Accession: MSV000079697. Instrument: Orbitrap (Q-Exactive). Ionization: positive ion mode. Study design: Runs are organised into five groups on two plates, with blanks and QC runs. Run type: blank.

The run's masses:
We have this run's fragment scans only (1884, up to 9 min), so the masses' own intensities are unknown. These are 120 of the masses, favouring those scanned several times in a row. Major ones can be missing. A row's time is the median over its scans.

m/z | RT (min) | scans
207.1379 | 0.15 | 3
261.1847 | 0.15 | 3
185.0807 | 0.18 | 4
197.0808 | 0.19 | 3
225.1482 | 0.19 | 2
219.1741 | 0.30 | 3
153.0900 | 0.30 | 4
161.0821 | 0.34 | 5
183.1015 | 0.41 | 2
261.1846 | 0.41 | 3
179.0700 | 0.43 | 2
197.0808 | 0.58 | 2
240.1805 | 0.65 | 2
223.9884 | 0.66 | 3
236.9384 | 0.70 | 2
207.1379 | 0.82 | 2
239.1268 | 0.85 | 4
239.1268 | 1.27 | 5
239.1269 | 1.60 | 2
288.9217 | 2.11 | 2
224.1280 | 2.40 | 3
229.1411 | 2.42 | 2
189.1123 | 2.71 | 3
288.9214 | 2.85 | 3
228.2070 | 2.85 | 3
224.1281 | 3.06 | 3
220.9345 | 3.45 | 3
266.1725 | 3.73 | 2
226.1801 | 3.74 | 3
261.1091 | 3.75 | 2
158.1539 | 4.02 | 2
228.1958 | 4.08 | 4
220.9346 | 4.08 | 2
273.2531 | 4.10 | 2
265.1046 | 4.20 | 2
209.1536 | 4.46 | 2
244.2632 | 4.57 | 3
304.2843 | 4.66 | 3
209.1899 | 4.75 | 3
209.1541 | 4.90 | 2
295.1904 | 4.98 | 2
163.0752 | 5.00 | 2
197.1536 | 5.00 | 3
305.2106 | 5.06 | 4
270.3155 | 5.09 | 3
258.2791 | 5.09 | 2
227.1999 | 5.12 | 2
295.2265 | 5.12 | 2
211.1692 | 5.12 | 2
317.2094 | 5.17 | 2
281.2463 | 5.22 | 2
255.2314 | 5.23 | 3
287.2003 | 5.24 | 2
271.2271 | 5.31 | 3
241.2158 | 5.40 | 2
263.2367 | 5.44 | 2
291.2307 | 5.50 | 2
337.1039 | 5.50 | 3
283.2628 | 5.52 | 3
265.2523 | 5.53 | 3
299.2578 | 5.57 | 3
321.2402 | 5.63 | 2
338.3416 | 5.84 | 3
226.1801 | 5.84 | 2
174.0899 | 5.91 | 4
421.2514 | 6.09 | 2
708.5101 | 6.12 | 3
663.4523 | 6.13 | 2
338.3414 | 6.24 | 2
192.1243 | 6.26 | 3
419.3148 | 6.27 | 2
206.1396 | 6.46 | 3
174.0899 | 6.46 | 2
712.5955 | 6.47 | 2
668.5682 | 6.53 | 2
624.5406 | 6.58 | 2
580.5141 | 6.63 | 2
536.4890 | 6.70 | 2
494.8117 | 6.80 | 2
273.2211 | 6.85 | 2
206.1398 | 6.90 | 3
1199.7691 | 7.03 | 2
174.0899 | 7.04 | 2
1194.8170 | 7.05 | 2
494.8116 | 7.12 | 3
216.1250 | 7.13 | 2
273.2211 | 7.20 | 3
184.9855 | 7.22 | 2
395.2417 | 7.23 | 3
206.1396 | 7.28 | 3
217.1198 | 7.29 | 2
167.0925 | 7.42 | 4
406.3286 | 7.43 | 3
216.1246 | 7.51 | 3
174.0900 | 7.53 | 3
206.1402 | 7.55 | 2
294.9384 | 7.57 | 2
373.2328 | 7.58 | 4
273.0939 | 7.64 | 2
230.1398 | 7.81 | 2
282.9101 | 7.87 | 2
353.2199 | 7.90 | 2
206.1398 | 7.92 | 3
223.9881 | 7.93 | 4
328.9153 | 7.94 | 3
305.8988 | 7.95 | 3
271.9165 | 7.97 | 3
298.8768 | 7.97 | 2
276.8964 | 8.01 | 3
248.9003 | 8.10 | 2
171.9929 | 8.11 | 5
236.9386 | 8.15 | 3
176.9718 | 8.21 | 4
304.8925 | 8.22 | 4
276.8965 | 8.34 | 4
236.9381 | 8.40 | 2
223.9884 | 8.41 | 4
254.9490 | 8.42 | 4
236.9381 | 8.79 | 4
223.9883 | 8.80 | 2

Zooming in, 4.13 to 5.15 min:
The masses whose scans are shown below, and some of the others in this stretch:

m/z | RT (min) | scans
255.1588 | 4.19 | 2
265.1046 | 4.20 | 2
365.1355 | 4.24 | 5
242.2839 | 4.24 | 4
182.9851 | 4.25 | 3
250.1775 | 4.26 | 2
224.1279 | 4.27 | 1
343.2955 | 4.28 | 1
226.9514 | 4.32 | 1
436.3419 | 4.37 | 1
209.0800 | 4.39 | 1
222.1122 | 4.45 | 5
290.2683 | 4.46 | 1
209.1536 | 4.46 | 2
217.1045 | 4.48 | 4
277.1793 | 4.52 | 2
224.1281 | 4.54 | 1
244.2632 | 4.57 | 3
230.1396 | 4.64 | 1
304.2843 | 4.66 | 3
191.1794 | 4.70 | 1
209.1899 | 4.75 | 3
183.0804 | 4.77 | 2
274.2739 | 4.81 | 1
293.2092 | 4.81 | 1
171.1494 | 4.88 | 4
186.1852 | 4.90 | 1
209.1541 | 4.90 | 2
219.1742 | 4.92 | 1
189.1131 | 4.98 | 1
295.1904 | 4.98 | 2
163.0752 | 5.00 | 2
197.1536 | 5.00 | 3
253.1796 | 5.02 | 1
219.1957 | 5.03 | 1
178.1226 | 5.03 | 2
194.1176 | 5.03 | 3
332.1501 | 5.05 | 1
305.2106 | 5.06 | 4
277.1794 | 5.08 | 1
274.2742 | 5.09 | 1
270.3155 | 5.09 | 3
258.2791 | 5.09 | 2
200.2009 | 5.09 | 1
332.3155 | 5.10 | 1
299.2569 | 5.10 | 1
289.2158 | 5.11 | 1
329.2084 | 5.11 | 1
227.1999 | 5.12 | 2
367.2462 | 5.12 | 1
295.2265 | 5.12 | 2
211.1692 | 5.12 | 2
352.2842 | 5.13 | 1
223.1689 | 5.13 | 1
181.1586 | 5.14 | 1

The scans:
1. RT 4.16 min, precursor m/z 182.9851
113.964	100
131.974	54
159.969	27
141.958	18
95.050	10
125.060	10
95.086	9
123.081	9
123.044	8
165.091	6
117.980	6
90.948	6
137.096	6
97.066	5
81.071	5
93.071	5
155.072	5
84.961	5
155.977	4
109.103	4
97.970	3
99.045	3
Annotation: Probably not a sample metabolite as such: iron adduct ion, FeC5H7N2O2+. A better scan would help confirm this.

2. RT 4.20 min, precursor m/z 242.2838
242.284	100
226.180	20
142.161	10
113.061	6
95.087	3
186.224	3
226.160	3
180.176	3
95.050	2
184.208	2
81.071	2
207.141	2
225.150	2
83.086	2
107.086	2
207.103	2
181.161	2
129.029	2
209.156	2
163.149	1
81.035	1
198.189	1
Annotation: Tentative composition C16H36N+. A better scan would help confirm this.

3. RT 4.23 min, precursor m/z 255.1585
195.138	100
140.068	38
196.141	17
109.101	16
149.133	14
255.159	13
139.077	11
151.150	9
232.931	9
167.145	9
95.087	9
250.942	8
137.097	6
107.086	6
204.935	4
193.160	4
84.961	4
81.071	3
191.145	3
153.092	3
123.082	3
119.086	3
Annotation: C14H23O4+; most likely C14H22O4 as [M+H]+. No structure assigned.
Peaks:
255.159 C14H23O4+ precursor
195.138 C12H19O2+ loss of C2H4O2
149.133 C11H17+
137.097 C9H13O+
109.101 C8H13+
107.086 C8H11+

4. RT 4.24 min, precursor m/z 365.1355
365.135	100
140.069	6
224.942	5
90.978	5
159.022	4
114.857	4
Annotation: Tentative composition C20H22NaO5+. This ion alone may not settle the call.

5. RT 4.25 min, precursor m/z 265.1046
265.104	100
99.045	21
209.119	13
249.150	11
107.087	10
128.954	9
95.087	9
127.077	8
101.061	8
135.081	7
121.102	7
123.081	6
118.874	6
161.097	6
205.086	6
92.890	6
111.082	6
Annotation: Tentative composition C12H18NaO5+. A better scan would help confirm this.
Peaks:
265.104 C12H18NaO5+ precursor
205.086 C12H13O3+
161.097 C11H13O+
135.081 C9H11O+
127.077 C7H11O2+
123.081 C8H11O+
121.102 C9H13+
111.082 C7H11O+
107.087 C8H11+
101.061 C5H9O2+
99.045 C5H7O2+
95.087 C7H11+

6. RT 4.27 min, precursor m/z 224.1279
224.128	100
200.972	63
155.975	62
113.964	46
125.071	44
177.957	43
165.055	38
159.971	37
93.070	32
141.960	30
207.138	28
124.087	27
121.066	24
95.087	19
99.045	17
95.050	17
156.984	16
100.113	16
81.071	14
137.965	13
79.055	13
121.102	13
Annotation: Tentative composition C12H18NO3+. This ion alone may not settle the call. Some main peaks are unassigned, so the spectrum may be mixed.

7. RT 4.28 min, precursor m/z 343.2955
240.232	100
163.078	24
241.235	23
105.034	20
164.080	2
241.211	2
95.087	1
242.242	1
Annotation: Composition C19H39N2O3+; not identified further.

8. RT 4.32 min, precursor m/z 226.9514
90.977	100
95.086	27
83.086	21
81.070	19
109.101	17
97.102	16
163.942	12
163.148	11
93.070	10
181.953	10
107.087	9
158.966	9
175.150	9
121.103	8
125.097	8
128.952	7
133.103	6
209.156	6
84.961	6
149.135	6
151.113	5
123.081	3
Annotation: Likely salt cluster ion.

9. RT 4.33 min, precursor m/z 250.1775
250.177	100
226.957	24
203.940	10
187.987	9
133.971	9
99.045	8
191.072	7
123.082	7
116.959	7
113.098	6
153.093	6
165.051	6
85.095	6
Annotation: Composition C13H25NNaO2+; not identified further. This ion alone may not settle the call.

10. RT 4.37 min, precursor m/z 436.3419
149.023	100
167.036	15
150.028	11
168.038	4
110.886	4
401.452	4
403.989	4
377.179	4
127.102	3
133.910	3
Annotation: Composition C26H46NO4+; not identified further. Likely class: Benzene and substituted derivatives. A better scan would help confirm this.
Peaks:
149.023 C8H5O3+
Chance of each structure for C26H42O4 [M+NH4]+:
0.10 Dinonyl phthalate, CCCCCCCCCOC(=O)c1ccccc1C(=O)OCCCCCCCCC
0.06 2-octadecoxycarbonylbenzoic acid, CCCCCCCCCCCCCCCCCCOC(=O)c1ccccc1C(=O)O
0.05 bis(2-ethylheptyl) benzene-1,2-dicarboxylate, CCCCCC(CC)COC(=O)c1ccccc1C(=O)OCC(CC)CCCCC
0.04 Octyl decyl phthalate, CCCCCCCCCCOC(=O)c1ccccc1C(=O)OCCCCCCCC
0.04 2-(16-methylheptadecan-7-yloxycarbonyl)benzoic acid, CCCCCCC(CCCCCCCCC(C)C)OC(=O)c1ccccc1C(=O)O
0.71 something else

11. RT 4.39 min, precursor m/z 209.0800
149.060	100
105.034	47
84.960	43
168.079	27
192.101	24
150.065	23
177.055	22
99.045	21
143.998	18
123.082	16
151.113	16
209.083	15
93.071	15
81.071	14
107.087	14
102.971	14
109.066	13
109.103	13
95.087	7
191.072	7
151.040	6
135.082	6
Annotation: C11H13O4+; most likely C11H12O4 as [M+H]+. No structure assigned.
Peaks:
209.083 C11H13O4+ precursor
177.055 C10H9O3+ loss of CH4O
168.079 C9H12O3+•
151.040 C8H7O3+ loss of C3H6O
149.060 C9H9O2+ loss of C2H4O2
135.082 C9H11O+ loss of C2H2O3
123.082 C8H11O+ loss of C3H2O3
109.066 C7H9O+
105.034 C7H5O+
99.045 C5H7O2+
95.087 C7H11+
93.071 C7H9+
81.071 C6H9+
Chance of each structure for C11H12O4 [M+H]+:
0.07 methyl 2-methoxy-3-oxo-3-phenylpropanoate, COC(=O)C(OC)C(=O)c1ccccc1
0.04 3,3-dimethoxy-1-phenylpropane-1,2-dione, COC(OC)C(=O)C(=O)c1ccccc1
0.89 something else

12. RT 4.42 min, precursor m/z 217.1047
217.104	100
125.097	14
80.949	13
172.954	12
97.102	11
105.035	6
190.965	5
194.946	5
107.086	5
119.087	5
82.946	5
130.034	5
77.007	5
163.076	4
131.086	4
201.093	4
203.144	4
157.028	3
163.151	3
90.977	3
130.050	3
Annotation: Likely inorganic or metal-containing ion. A better scan would help confirm this.

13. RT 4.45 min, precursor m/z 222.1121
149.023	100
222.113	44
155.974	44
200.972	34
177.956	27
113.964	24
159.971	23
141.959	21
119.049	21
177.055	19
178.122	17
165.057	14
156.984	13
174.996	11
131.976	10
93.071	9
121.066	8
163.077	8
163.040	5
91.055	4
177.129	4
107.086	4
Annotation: Composition C12H16NO3+; not identified further. A better scan would help confirm this.

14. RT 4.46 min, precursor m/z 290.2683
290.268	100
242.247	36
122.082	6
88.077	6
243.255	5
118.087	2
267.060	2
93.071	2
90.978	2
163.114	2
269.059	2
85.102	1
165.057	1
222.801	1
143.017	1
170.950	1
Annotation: Tentative composition C16H36NO3+. A better scan would help confirm this.
Peaks:
290.268 C16H36NO3+ precursor
242.247 C15H32NO+ loss of CH4O2
122.082 C4H12NO3+
118.087 C5H12NO2+
93.071 C7H9+
85.102 C6H13+

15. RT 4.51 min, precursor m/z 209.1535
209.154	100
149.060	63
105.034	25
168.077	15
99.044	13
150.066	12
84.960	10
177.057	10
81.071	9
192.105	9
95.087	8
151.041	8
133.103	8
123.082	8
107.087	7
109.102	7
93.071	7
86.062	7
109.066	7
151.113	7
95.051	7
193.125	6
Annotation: Composition C13H21O2+; not identified further.

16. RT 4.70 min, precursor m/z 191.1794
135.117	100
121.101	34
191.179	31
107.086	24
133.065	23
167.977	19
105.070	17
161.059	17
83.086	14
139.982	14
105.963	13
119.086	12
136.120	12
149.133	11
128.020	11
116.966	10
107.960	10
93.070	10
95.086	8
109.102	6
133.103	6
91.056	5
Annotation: Composition C14H23+; not identified further.
Peaks:
191.179 C14H23+ precursor
149.133 C11H17+ loss of C3H6
135.117 C10H15+ loss of C4H8
121.101 C9H13+ loss of C5H10
119.086 C9H11+ loss of C5H12
109.102 C8H13+ loss of C6H10
107.086 C8H11+ loss of C6H12
105.070 C8H9+ loss of C6H14
95.086 C7H11+ loss of C7H12
93.070 C7H9+ loss of C7H14
83.086 C6H11+

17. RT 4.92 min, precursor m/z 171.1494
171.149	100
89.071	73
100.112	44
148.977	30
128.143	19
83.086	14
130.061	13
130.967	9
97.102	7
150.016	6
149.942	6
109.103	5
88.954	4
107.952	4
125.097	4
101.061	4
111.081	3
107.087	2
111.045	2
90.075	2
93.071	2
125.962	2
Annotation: C9H19N2O+; most likely C9H18N2O as [M+H]+. No structure assigned.
Peaks:
171.149 C9H19N2O+ precursor
128.143 C8H18N+ loss of HNCO
125.097 C8H13O+ loss of CH6N2
100.112 C6H14N+ loss of C3H5NO
89.071 C3H9N2O+ loss of C6H10
83.086 C6H11+ loss of C3H8N2O
Chance of each structure for C9H18N2O [M+H]+:
0.13 1-Cyclohexyl-3-ethylurea, CCNC(=O)NC1CCCCC1
0.87 something else

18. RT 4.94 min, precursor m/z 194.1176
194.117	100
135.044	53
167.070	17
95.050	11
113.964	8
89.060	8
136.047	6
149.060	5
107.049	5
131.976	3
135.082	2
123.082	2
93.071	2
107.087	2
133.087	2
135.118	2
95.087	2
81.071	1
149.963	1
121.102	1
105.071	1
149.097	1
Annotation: Composition C11H16NO2+; not identified further.
Peaks:
194.117 C11H16NO2+ precursor
149.060 C9H9O2+ loss of C2H7N
135.044 C8H7O2+ loss of C3H9N
123.082 C8H11O+ loss of C3H5NO
107.049 C7H7O+ loss of C4H9NO
95.050 C6H7O+ loss of C5H9NO

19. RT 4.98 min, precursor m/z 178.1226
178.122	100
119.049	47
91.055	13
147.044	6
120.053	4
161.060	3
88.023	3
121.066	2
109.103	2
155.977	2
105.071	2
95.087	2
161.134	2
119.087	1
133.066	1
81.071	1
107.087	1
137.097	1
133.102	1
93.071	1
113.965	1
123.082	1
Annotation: Composition C11H16NO+; not identified further.
Peaks:
178.122 C11H16NO+ precursor
119.049 C8H7O+ loss of C3H9N
91.055 C7H7+ loss of C4H9NO

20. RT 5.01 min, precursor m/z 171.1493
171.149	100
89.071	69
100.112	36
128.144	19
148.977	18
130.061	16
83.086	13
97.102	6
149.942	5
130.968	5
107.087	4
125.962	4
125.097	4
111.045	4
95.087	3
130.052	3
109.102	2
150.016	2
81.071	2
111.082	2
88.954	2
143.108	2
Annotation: C9H19N2O+; most likely C9H18N2O as [M+H]+. No structure assigned.
Peaks:
171.149 C9H19N2O+ precursor
128.144 C8H18N+ loss of HNCO
125.097 C8H13O+ loss of CH6N2
100.112 C6H14N+ loss of C3H5NO
95.087 C7H11+ loss of C2H8N2O
89.071 C3H9N2O+ loss of C6H10
83.086 C6H11+ loss of C3H8N2O
Chance of each structure for C9H18N2O [M+H]+:
0.13 1-Cyclohexyl-3-ethylurea, CCNC(=O)NC1CCCCC1
0.87 something else

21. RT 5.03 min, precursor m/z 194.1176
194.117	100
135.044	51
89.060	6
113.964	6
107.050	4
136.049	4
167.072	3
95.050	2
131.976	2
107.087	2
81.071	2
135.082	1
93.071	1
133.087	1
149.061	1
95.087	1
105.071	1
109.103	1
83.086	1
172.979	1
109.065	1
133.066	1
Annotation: Composition C11H16NO2+; not identified further.
Peaks:
194.117 C11H16NO2+ precursor
135.044 C8H7O2+ loss of C3H9N
107.050 C7H7O+ loss of C4H9NO

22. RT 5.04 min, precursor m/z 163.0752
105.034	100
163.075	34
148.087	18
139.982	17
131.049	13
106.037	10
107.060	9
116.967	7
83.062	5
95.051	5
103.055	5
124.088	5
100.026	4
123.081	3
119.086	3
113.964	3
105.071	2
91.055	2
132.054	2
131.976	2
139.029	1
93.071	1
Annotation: Composition C10H11O2+; not identified further.
Peaks:
163.075 C10H11O2+ precursor
131.049 C9H7O+ loss of CH4O
105.034 C7H5O+ loss of C3H6O
103.055 C8H7+ loss of C2H4O2
Chance of each structure for C10H10O2 [M+H]+:
0.10 Benzoylacetone, CC(=O)CC(=O)c1ccccc1
0.06 Allyl benzoate, C=CCOC(=O)c1ccccc1
0.84 something else

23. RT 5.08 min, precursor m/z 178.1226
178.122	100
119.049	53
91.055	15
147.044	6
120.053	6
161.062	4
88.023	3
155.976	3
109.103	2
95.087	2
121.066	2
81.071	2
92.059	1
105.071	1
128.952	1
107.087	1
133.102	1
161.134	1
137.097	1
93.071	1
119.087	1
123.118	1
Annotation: Composition C11H16NO+; not identified further.
Peaks:
178.122 C11H16NO+ precursor
119.049 C8H7O+ loss of C3H9N
91.055 C7H7+ loss of C4H9NO

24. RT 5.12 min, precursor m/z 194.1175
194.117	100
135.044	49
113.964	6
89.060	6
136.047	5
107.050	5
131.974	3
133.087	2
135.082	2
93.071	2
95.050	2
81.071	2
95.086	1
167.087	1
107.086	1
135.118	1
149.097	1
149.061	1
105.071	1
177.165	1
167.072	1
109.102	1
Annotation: Composition C11H16NO2+; not identified further.
Peaks:
194.117 C11H16NO2+ precursor
135.044 C8H7O2+ loss of C3H9N
107.050 C7H7O+ loss of C4H9NO
93.071 C7H9+
Chance of each structure for C11H16NO2 [M]+:
0.09 (4-carboxyphenyl)methyl-trimethylazanium, C[N+](C)(C)Cc1ccc(C(=O)O)cc1
0.05 C[N+](C)(C)CC(=O)c1ccc(O)cc1 (in silico)
0.86 something else

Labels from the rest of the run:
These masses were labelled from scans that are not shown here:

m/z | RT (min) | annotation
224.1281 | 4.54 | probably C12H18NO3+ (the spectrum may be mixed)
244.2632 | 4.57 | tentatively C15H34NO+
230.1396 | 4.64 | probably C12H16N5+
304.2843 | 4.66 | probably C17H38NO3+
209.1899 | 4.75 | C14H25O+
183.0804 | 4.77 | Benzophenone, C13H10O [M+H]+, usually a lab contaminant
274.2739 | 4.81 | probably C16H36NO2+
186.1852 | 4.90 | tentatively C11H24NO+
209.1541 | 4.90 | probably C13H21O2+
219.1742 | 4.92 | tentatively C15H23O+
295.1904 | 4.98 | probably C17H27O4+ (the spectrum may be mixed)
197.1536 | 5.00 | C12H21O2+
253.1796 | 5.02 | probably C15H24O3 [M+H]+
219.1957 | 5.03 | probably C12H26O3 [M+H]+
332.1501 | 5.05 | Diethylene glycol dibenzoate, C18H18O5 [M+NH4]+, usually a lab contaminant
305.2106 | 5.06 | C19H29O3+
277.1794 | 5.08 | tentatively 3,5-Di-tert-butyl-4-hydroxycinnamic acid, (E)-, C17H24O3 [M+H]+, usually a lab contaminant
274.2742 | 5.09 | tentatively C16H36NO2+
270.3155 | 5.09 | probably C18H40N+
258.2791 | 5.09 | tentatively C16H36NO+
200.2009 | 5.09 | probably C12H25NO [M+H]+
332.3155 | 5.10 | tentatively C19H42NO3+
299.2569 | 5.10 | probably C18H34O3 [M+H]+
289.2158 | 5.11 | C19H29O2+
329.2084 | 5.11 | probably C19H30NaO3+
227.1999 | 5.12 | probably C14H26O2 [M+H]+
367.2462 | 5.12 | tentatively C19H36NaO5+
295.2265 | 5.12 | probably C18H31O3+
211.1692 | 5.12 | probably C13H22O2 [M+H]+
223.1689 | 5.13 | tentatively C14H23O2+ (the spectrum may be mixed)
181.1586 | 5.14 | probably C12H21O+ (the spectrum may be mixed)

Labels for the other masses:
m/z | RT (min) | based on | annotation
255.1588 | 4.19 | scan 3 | probably C14H22O4 [M+H]+
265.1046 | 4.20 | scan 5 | tentatively C12H18NaO5+
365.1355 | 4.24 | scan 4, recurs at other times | tentatively C20H22NaO5+ (perhaps background, or a peak's tail)
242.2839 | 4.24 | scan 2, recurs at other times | tentatively C16H36N+ (perhaps background, or a peak's tail)
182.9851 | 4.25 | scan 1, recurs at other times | probably an iron adduct ion (perhaps background, or a peak's tail)
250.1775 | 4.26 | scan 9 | probably C13H25NNaO2+
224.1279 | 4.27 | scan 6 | tentatively C12H18NO3+ (the spectrum may be mixed)
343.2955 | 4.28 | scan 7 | probably C19H39N2O3+
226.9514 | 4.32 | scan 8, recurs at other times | probably a salt cluster ion (perhaps background, or a peak's tail)
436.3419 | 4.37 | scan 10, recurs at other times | probably C26H46NO4+ (perhaps background, or a peak's tail)
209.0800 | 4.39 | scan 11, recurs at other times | probably C11H12O4 [M+H]+ (perhaps background, or a peak's tail)
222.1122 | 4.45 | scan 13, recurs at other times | probably C12H16NO3+ (perhaps background, or a peak's tail)
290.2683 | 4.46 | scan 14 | tentatively C16H36NO3+
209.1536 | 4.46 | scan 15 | probably C13H21O2+
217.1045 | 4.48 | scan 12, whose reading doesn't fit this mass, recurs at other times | not assigned (perhaps background, or a peak's tail)
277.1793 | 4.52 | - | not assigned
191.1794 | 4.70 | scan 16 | C14H23+
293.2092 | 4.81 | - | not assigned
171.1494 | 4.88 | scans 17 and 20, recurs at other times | probably C9H18N2O [M+H]+ (perhaps background, or a peak's tail)
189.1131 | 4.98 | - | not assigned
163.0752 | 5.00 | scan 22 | C10H11O2+
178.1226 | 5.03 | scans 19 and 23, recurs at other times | C11H16NO+ (perhaps background, or a peak's tail)
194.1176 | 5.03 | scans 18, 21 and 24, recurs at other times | C11H16NO2+ (perhaps background, or a peak's tail)
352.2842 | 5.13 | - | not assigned